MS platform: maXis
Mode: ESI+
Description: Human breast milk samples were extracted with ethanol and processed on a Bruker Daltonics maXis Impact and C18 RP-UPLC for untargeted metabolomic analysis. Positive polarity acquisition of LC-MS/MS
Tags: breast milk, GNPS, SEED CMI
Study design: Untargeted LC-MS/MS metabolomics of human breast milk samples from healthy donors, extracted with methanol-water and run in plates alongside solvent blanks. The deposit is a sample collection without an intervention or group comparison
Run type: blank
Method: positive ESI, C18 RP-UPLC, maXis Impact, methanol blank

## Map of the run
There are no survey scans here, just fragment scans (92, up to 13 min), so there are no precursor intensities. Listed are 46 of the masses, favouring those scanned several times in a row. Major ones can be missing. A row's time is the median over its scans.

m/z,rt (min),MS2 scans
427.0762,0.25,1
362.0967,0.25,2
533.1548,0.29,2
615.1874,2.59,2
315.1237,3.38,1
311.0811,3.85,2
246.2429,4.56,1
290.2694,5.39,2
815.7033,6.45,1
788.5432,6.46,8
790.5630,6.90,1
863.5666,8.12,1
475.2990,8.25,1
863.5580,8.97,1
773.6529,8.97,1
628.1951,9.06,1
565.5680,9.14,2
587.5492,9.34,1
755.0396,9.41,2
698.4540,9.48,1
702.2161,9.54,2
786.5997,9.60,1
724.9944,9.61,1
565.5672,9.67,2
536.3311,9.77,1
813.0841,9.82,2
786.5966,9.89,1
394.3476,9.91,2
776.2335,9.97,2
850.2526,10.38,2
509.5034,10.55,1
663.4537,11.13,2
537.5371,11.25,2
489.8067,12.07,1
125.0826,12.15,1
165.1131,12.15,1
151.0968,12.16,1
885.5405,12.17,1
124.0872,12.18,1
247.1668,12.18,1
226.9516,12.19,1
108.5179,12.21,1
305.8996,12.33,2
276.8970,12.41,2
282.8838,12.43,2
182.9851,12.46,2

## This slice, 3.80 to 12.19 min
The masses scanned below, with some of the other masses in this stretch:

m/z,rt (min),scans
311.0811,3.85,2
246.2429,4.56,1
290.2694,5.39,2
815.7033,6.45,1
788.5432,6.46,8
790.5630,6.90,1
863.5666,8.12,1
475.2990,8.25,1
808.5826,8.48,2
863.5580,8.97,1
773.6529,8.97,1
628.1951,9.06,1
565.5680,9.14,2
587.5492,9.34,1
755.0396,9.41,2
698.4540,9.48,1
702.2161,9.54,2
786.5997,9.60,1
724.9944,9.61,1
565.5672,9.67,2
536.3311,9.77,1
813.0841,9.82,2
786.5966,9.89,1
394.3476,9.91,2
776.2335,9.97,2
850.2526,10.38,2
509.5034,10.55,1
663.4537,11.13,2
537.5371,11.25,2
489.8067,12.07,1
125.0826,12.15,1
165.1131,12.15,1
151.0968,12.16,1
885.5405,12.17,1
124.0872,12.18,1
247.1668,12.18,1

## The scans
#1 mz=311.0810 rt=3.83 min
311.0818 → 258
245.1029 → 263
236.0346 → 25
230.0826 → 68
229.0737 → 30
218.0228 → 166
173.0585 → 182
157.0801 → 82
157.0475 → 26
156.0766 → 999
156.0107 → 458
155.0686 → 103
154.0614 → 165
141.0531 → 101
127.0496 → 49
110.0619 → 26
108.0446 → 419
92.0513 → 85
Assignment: Likely Sulfadimethoxine, COc1cc(NS(=O)(=O)c2ccc(N)cc2)nc(OC)n1 (C12H14N4O4S, [M+H]+). Estimated probability 0.78. Likely class: Benzene and substituted derivatives.
Annotated peaks: m/z 311.0818 C12H15N4O4S+ (precursor); m/z 245.1029 C12H13N4O2+; m/z 218.0228 C6H8N3O4S+ (piece *S(=O)(=O)Nc1cc(OC)nc(OC)n1); m/z 173.0585 C9H7N3O+•; m/z 156.0766 C6H10N3O2+ (piece *Nc1cc(OC)nc(OC)n1); m/z 156.0107 C6H6NO2S+ (piece *S(=O)(=O)c1ccc(N)cc1); m/z 155.0686 C6H9N3O2+•; m/z 154.0614 C6H8N3O2+ (piece *Nc1cc(OC)nc(OC)n1); m/z 141.0531 C5H7N3O2+•; m/z 127.0496 C5H7N2O2+; m/z 108.0446 C6H6NO+
Chance of each structure for C12H14N4O4S [M+H]+: Sulfadimethoxine, COc1cc(NS(=O)(=O)c2ccc(N)cc2)nc(OC)n1 (0.78); sulphamoprine, COc1cc(OC)nc(NS(=O)(=O)c2ccc(N)cc2)n1 (0.09); Sulfadoxine, COc1ncnc(NS(=O)(=O)c2ccc(N)cc2)c1OC (0.05); none of these (0.08)

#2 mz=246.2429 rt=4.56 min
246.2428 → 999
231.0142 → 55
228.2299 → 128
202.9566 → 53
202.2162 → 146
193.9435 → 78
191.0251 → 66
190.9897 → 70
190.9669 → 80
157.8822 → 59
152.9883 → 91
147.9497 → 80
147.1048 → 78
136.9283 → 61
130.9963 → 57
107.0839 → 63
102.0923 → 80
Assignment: Ion formula C14H32NO2+; adduct and structure open.

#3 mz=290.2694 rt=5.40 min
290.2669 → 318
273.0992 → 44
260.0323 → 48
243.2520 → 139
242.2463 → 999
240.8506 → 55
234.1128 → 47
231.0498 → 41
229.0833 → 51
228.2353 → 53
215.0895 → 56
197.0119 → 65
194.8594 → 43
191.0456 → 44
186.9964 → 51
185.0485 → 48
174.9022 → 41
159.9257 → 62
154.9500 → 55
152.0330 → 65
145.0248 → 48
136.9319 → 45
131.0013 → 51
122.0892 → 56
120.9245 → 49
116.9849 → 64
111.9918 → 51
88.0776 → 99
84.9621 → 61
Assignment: Tentative composition C16H36NO3+. A better scan would help confirm this.

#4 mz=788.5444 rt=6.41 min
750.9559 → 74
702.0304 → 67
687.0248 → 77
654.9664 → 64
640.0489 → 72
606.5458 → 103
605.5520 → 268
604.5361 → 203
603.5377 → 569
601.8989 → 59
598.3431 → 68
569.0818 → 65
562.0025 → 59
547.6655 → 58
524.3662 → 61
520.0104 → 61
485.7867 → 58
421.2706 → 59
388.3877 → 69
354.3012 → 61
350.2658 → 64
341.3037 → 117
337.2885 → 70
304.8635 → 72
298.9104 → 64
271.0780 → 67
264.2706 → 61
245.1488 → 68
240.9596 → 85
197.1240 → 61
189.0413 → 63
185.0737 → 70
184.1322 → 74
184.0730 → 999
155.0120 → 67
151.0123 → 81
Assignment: Lipid: PS 36:2 (C42H78NO10P, [M+H]+).
Annotated peaks: m/z 606.5458 C38H72NO4+; m/z 605.5520 C39H73O4+; m/z 603.5377 C39H71O4+; m/z 421.2706 C21H42O6P+; m/z 354.3012 C21H40NO3+; m/z 341.3037 C21H41O3+; m/z 337.2885 C25H37+

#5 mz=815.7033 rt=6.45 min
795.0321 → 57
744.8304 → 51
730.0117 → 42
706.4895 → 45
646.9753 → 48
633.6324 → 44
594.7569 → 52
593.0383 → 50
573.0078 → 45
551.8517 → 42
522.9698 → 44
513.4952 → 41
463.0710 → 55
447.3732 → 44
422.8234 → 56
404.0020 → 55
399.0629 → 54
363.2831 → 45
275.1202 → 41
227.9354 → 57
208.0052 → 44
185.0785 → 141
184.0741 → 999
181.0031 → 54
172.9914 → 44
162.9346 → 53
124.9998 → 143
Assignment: SM 42:1;O2, C47H95N2O6P, [M+H]+; sphingomyelin by its class-specific fragments.
Annotated peaks: m/z 184.0741 C5H15NO4P+; m/z 124.9998 C2H6O4P+

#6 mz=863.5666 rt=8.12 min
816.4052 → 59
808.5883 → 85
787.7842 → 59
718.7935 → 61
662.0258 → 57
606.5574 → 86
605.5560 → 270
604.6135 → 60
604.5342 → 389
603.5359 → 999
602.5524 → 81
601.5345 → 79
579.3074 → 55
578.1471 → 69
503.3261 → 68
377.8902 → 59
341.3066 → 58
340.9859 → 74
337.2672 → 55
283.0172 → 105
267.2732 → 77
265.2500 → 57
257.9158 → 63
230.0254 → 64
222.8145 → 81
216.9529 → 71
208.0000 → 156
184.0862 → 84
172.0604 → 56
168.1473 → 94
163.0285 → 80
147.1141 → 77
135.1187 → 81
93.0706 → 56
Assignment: Likely formula C45H83O13P ([M+H]+, ion C45H84O13P+). Estimated probability 0.74. Likely class: Glycerophospholipids.
Annotated peaks: m/z 603.5359 C39H71O4+; m/z 341.3066 C21H41O3+; m/z 93.0706 C7H9+

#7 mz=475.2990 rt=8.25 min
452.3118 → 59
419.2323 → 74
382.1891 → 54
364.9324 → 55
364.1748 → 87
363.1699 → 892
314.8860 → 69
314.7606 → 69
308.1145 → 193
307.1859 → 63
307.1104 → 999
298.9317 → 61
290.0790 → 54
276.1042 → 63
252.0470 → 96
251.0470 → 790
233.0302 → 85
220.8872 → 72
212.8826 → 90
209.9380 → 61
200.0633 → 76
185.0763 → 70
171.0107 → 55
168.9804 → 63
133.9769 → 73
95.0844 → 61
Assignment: Tentatively bis(2,4-ditert-butylphenyl) hydrogen phosphate, CC(C)(C)c1ccc(OP(=O)(O)Oc2ccc(C(C)(C)C)cc2C(C)(C)C)c(C(C)(C)C)c1 (C28H43O4P, [M+H]+). Estimated probability 0.53. Likely class: Organic phosphoric acids and derivatives. A better scan would help confirm this.
Annotated peaks: m/z 419.2323 C24H36O4P+; m/z 307.1104 C16H20O4P+; m/z 251.0470 C12H12O4P+
Chance of each structure for C28H43O4P [M+H]+: bis(2,4-ditert-butylphenyl) hydrogen phosphate, CC(C)(C)c1ccc(OP(=O)(O)Oc2ccc(C(C)(C)C)cc2C(C)(C)C)c(C(C)(C)C)c1 (0.53); none of these (0.47)

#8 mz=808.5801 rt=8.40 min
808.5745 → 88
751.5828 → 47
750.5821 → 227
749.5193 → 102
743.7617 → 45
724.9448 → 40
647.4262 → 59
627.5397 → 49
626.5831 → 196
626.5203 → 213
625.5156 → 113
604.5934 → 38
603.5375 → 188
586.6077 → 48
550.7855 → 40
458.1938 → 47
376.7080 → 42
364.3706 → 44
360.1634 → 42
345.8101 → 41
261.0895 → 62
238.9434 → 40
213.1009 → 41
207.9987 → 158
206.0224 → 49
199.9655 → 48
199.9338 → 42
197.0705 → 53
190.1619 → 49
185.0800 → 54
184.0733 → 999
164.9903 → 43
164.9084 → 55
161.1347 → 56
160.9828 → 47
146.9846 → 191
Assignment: Tentative composition C44H84NNaO8P+. Estimated probability 0.58. Likely class: Glycerophospholipids.
Annotated peaks: m/z 808.5745 C44H84NNaO8P+ (precursor); m/z 626.5831 C40H77NNaO2+; m/z 458.1938 C19H34NNaO8P+; m/z 207.9987 C3H8NNaO6P+; m/z 185.0800 C9H13O4+; m/z 146.9846 C4H4O4P+

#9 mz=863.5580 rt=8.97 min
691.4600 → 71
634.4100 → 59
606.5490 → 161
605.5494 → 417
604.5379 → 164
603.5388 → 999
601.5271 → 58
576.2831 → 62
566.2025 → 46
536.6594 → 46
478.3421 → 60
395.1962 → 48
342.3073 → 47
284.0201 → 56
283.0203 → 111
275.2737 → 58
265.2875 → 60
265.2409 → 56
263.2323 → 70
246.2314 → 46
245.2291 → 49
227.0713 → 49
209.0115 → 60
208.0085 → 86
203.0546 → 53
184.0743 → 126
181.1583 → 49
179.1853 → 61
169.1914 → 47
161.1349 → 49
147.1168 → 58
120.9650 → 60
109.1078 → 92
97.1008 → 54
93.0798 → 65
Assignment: Small ions: 147.1168 C11H15+, 97.1008 C7H13+.

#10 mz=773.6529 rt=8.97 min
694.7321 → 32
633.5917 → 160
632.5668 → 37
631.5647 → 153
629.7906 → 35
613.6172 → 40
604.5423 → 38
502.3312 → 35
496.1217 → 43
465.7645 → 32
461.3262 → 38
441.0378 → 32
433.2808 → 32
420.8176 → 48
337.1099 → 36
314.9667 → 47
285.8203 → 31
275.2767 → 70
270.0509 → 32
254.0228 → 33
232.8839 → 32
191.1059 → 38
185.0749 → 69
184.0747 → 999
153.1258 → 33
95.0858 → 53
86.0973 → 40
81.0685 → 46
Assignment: Fragments are those of a sphingomyelin. Mass fits SM 39:1;O2, C44H89N2O6P, as [M+H]+. Sum composition; the individual chains are not resolved.
Annotated peaks: m/z 184.0747 C12H10NO+; m/z 95.0858 C7H11+

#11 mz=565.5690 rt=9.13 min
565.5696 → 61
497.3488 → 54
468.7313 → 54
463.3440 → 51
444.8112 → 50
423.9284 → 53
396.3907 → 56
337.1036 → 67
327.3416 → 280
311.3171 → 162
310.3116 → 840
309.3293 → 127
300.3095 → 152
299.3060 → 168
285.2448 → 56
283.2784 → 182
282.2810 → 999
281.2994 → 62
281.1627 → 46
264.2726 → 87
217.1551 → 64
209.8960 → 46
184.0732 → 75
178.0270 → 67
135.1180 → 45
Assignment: Ion formula C36H73N2O2+; adduct and structure open. A better scan would help confirm this.

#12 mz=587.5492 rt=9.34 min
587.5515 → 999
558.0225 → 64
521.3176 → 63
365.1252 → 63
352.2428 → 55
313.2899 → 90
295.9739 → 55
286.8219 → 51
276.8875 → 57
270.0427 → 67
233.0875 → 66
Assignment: Ion formula C36H72N2NaO2+; adduct and structure open. Another ion of the same compound would help confirm this.

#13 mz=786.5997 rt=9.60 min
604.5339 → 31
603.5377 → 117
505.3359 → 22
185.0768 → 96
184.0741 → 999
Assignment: [M+H]+ of PC 36:2, C44H84NO8P (rule-based lipid annotation).
Annotated peaks: m/z 184.0741 C5H15NO4P+

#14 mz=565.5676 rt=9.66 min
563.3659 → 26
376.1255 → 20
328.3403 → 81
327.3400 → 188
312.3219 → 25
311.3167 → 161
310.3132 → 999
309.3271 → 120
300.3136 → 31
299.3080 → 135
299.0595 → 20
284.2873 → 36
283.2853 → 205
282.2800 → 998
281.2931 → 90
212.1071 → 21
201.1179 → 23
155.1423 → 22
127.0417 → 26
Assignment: Ion formula C36H73N2O2+; adduct and structure open. A better scan would help confirm this.

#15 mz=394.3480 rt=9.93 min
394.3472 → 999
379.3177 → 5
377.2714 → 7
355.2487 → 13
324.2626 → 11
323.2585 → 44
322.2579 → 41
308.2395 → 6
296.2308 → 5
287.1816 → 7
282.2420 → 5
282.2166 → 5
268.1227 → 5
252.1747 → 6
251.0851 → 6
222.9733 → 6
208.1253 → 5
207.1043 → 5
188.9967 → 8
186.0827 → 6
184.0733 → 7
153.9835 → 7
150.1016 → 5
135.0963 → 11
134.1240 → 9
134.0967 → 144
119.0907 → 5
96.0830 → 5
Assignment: Tentatively DODPA, CC(C)(C)CC(C)(C)c1ccc(Nc2ccc(C(C)(C)CC(C)(C)C)cc2)cc1 or a related isomer (C28H43N, [M+H]+). A better scan would help confirm this. Estimated probability 0.64.
Annotated peaks: m/z 394.3472 C28H44N+ (precursor); m/z 252.1747 C18H22N+; m/z 134.0967 C9H12N+
Chance of each structure for C28H43N [M+H]+: DODPA, CC(C)(C)CC(C)(C)c1ccc(Nc2ccc(C(C)(C)CC(C)(C)C)cc2)cc1 (0.43); CCC(C)CC(C)(C)c1ccc(Nc2ccc(C(C)(C)CC(C)(C)C)cc2)cc1 (0.06); none of these (0.51)

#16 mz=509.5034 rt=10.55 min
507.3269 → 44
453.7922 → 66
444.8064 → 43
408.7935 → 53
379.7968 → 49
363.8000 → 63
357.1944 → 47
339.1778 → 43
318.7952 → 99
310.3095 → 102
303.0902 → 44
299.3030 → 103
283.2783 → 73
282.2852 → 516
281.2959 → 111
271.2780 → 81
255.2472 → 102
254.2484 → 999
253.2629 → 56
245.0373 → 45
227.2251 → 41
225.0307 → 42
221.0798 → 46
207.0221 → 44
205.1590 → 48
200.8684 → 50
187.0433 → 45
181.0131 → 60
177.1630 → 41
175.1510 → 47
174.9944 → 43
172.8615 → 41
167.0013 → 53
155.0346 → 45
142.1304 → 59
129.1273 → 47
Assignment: Tentative composition C32H65N2O2+. Estimated probability 0.51.
Annotated peaks: m/z 310.3095 C20H40NO+; m/z 281.2959 C18H37N2+; m/z 254.2484 C16H32NO+; m/z 253.2629 C16H33N2+; m/z 205.1590 C14H21O+; m/z 177.1630 C13H21+; m/z 129.1273 C8H17O+
Chance of each structure for C32H64N2O2 [M+H]+: N-[2-(tetradecanoylamino)ethyl]hexadecanamide, CCCCCCCCCCCCCCCC(=O)NCCNC(=O)CCCCCCCCCCCCC (0.07); N-[4-(tetradecanoylamino)butyl]tetradecanamide, CCCCCCCCCCCCCC(=O)NCCCCNC(=O)CCCCCCCCCCCCC (0.05); none of these (0.88)

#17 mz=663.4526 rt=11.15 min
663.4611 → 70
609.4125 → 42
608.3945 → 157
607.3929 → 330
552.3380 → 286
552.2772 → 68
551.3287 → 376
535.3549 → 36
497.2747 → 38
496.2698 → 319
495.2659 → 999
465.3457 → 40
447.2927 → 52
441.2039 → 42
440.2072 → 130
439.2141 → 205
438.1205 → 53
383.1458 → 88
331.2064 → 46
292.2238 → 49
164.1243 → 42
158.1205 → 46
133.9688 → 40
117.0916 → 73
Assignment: Likely Tris(2,4-di-tert-butylphenyl)phosphate, CC(C)(C)c1ccc(OP(=O)(Oc2ccc(C(C)(C)C)cc2C(C)(C)C)Oc2ccc(C(C)(C)C)cc2C(C)(C)C)c(C(C)(C)C)c1 (C42H63O4P, [M+H]+). Estimated probability 0.80. Likely class: Organic phosphoric acids and derivatives.
Annotated peaks: m/z 663.4611 C42H64O4P+ (precursor); m/z 607.3929 C38H56O4P+; m/z 552.3380 C34H49O4P+•; m/z 551.3287 C34H48O4P+; m/z 495.2659 C30H40O4P+; m/z 331.2064 C24H27O+
Chance of each structure for C42H63O4P [M+H]+: Tris(2,4-di-tert-butylphenyl)phosphate, CC(C)(C)c1ccc(OP(=O)(Oc2ccc(C(C)(C)C)cc2C(C)(C)C)Oc2ccc(C(C)(C)C)cc2C(C)(C)C)c(C(C)(C)C)c1 (0.80); none of these (0.20)

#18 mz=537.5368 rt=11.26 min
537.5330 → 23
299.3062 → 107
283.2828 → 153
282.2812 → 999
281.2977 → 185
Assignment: Ion formula C34H69N2O2+; adduct and structure open. A better scan would help confirm this.

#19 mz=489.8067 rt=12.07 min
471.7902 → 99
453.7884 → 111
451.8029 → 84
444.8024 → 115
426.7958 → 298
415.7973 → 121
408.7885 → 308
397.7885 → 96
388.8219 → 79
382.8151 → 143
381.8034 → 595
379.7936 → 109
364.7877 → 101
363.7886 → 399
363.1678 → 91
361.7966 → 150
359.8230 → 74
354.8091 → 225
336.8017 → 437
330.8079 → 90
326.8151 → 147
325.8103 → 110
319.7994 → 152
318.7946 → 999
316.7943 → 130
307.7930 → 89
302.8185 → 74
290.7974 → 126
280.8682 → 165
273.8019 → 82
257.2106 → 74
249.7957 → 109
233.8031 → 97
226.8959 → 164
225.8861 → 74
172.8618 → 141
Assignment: Likely inorganic or metal-containing ion. Estimated probability 0.80.

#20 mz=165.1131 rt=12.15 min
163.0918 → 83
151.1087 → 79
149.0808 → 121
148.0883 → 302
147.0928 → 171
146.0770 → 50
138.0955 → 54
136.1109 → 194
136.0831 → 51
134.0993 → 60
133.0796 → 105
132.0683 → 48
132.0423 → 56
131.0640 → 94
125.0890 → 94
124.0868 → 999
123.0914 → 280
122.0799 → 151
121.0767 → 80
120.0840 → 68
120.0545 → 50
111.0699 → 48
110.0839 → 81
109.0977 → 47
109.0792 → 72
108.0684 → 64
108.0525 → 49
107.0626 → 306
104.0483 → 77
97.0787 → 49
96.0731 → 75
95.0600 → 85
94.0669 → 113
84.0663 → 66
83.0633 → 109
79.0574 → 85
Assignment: Tentative composition C8H13N4+.

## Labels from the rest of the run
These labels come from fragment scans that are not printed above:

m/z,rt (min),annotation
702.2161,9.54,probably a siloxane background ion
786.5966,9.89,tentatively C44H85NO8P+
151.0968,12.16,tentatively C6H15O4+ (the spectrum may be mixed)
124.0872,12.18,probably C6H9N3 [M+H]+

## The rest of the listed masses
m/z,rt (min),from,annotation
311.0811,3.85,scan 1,"likely Sulfadimethoxine, C12H14N4O4S [M+H]+, often an added standard"
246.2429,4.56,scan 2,probably C14H32NO2+
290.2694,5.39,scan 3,tentatively C16H36NO3+
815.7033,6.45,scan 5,"SM 42:1;O2, C47H95N2O6P [M+H]+"
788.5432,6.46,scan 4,"PS 36:2, C42H78NO10P [M+H]+"
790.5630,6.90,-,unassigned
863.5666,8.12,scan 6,probably C45H83O13P [M+H]+
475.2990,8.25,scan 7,"tentatively bis(2,4-ditert-butylphenyl) hydrogen phosphate, C28H43O4P [M+H]+, usually a lab contaminant"
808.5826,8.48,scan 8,tentatively C44H84NNaO8P+
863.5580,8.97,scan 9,unassigned
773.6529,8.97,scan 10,"SM 39:1;O2, C44H89N2O6P [M+H]+"
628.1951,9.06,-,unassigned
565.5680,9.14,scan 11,probably C36H73N2O2+
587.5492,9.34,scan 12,probably C36H72N2NaO2+
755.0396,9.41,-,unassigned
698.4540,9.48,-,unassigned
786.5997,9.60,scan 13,"PC 36:2, C44H84NO8P [M+H]+"
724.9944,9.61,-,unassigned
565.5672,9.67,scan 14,probably C36H73N2O2+
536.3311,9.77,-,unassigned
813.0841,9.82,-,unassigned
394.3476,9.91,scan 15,"tentatively DODPA or an isomer, C28H43N [M+H]+, usually a lab contaminant"
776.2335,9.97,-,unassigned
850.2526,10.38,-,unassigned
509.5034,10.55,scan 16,tentatively C32H65N2O2+
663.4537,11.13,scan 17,"likely Tris(2,4-di-tert-butylphenyl)phosphate, C42H63O4P [M+H]+, usually a lab contaminant"
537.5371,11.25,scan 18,probably C34H69N2O2+
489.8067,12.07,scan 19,probably an inorganic or metal-containing ion
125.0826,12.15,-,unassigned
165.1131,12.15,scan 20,tentatively C8H13N4+
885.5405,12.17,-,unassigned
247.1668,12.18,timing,probably [2M+H]+ of the molecule that gives 124.0872 (C6H9N3)

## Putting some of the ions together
- At 12.18 min, 2 masses probably come from one molecule, C6H9N3: 124.0872 [M+H]+ and 247.1668 [2M+H]+.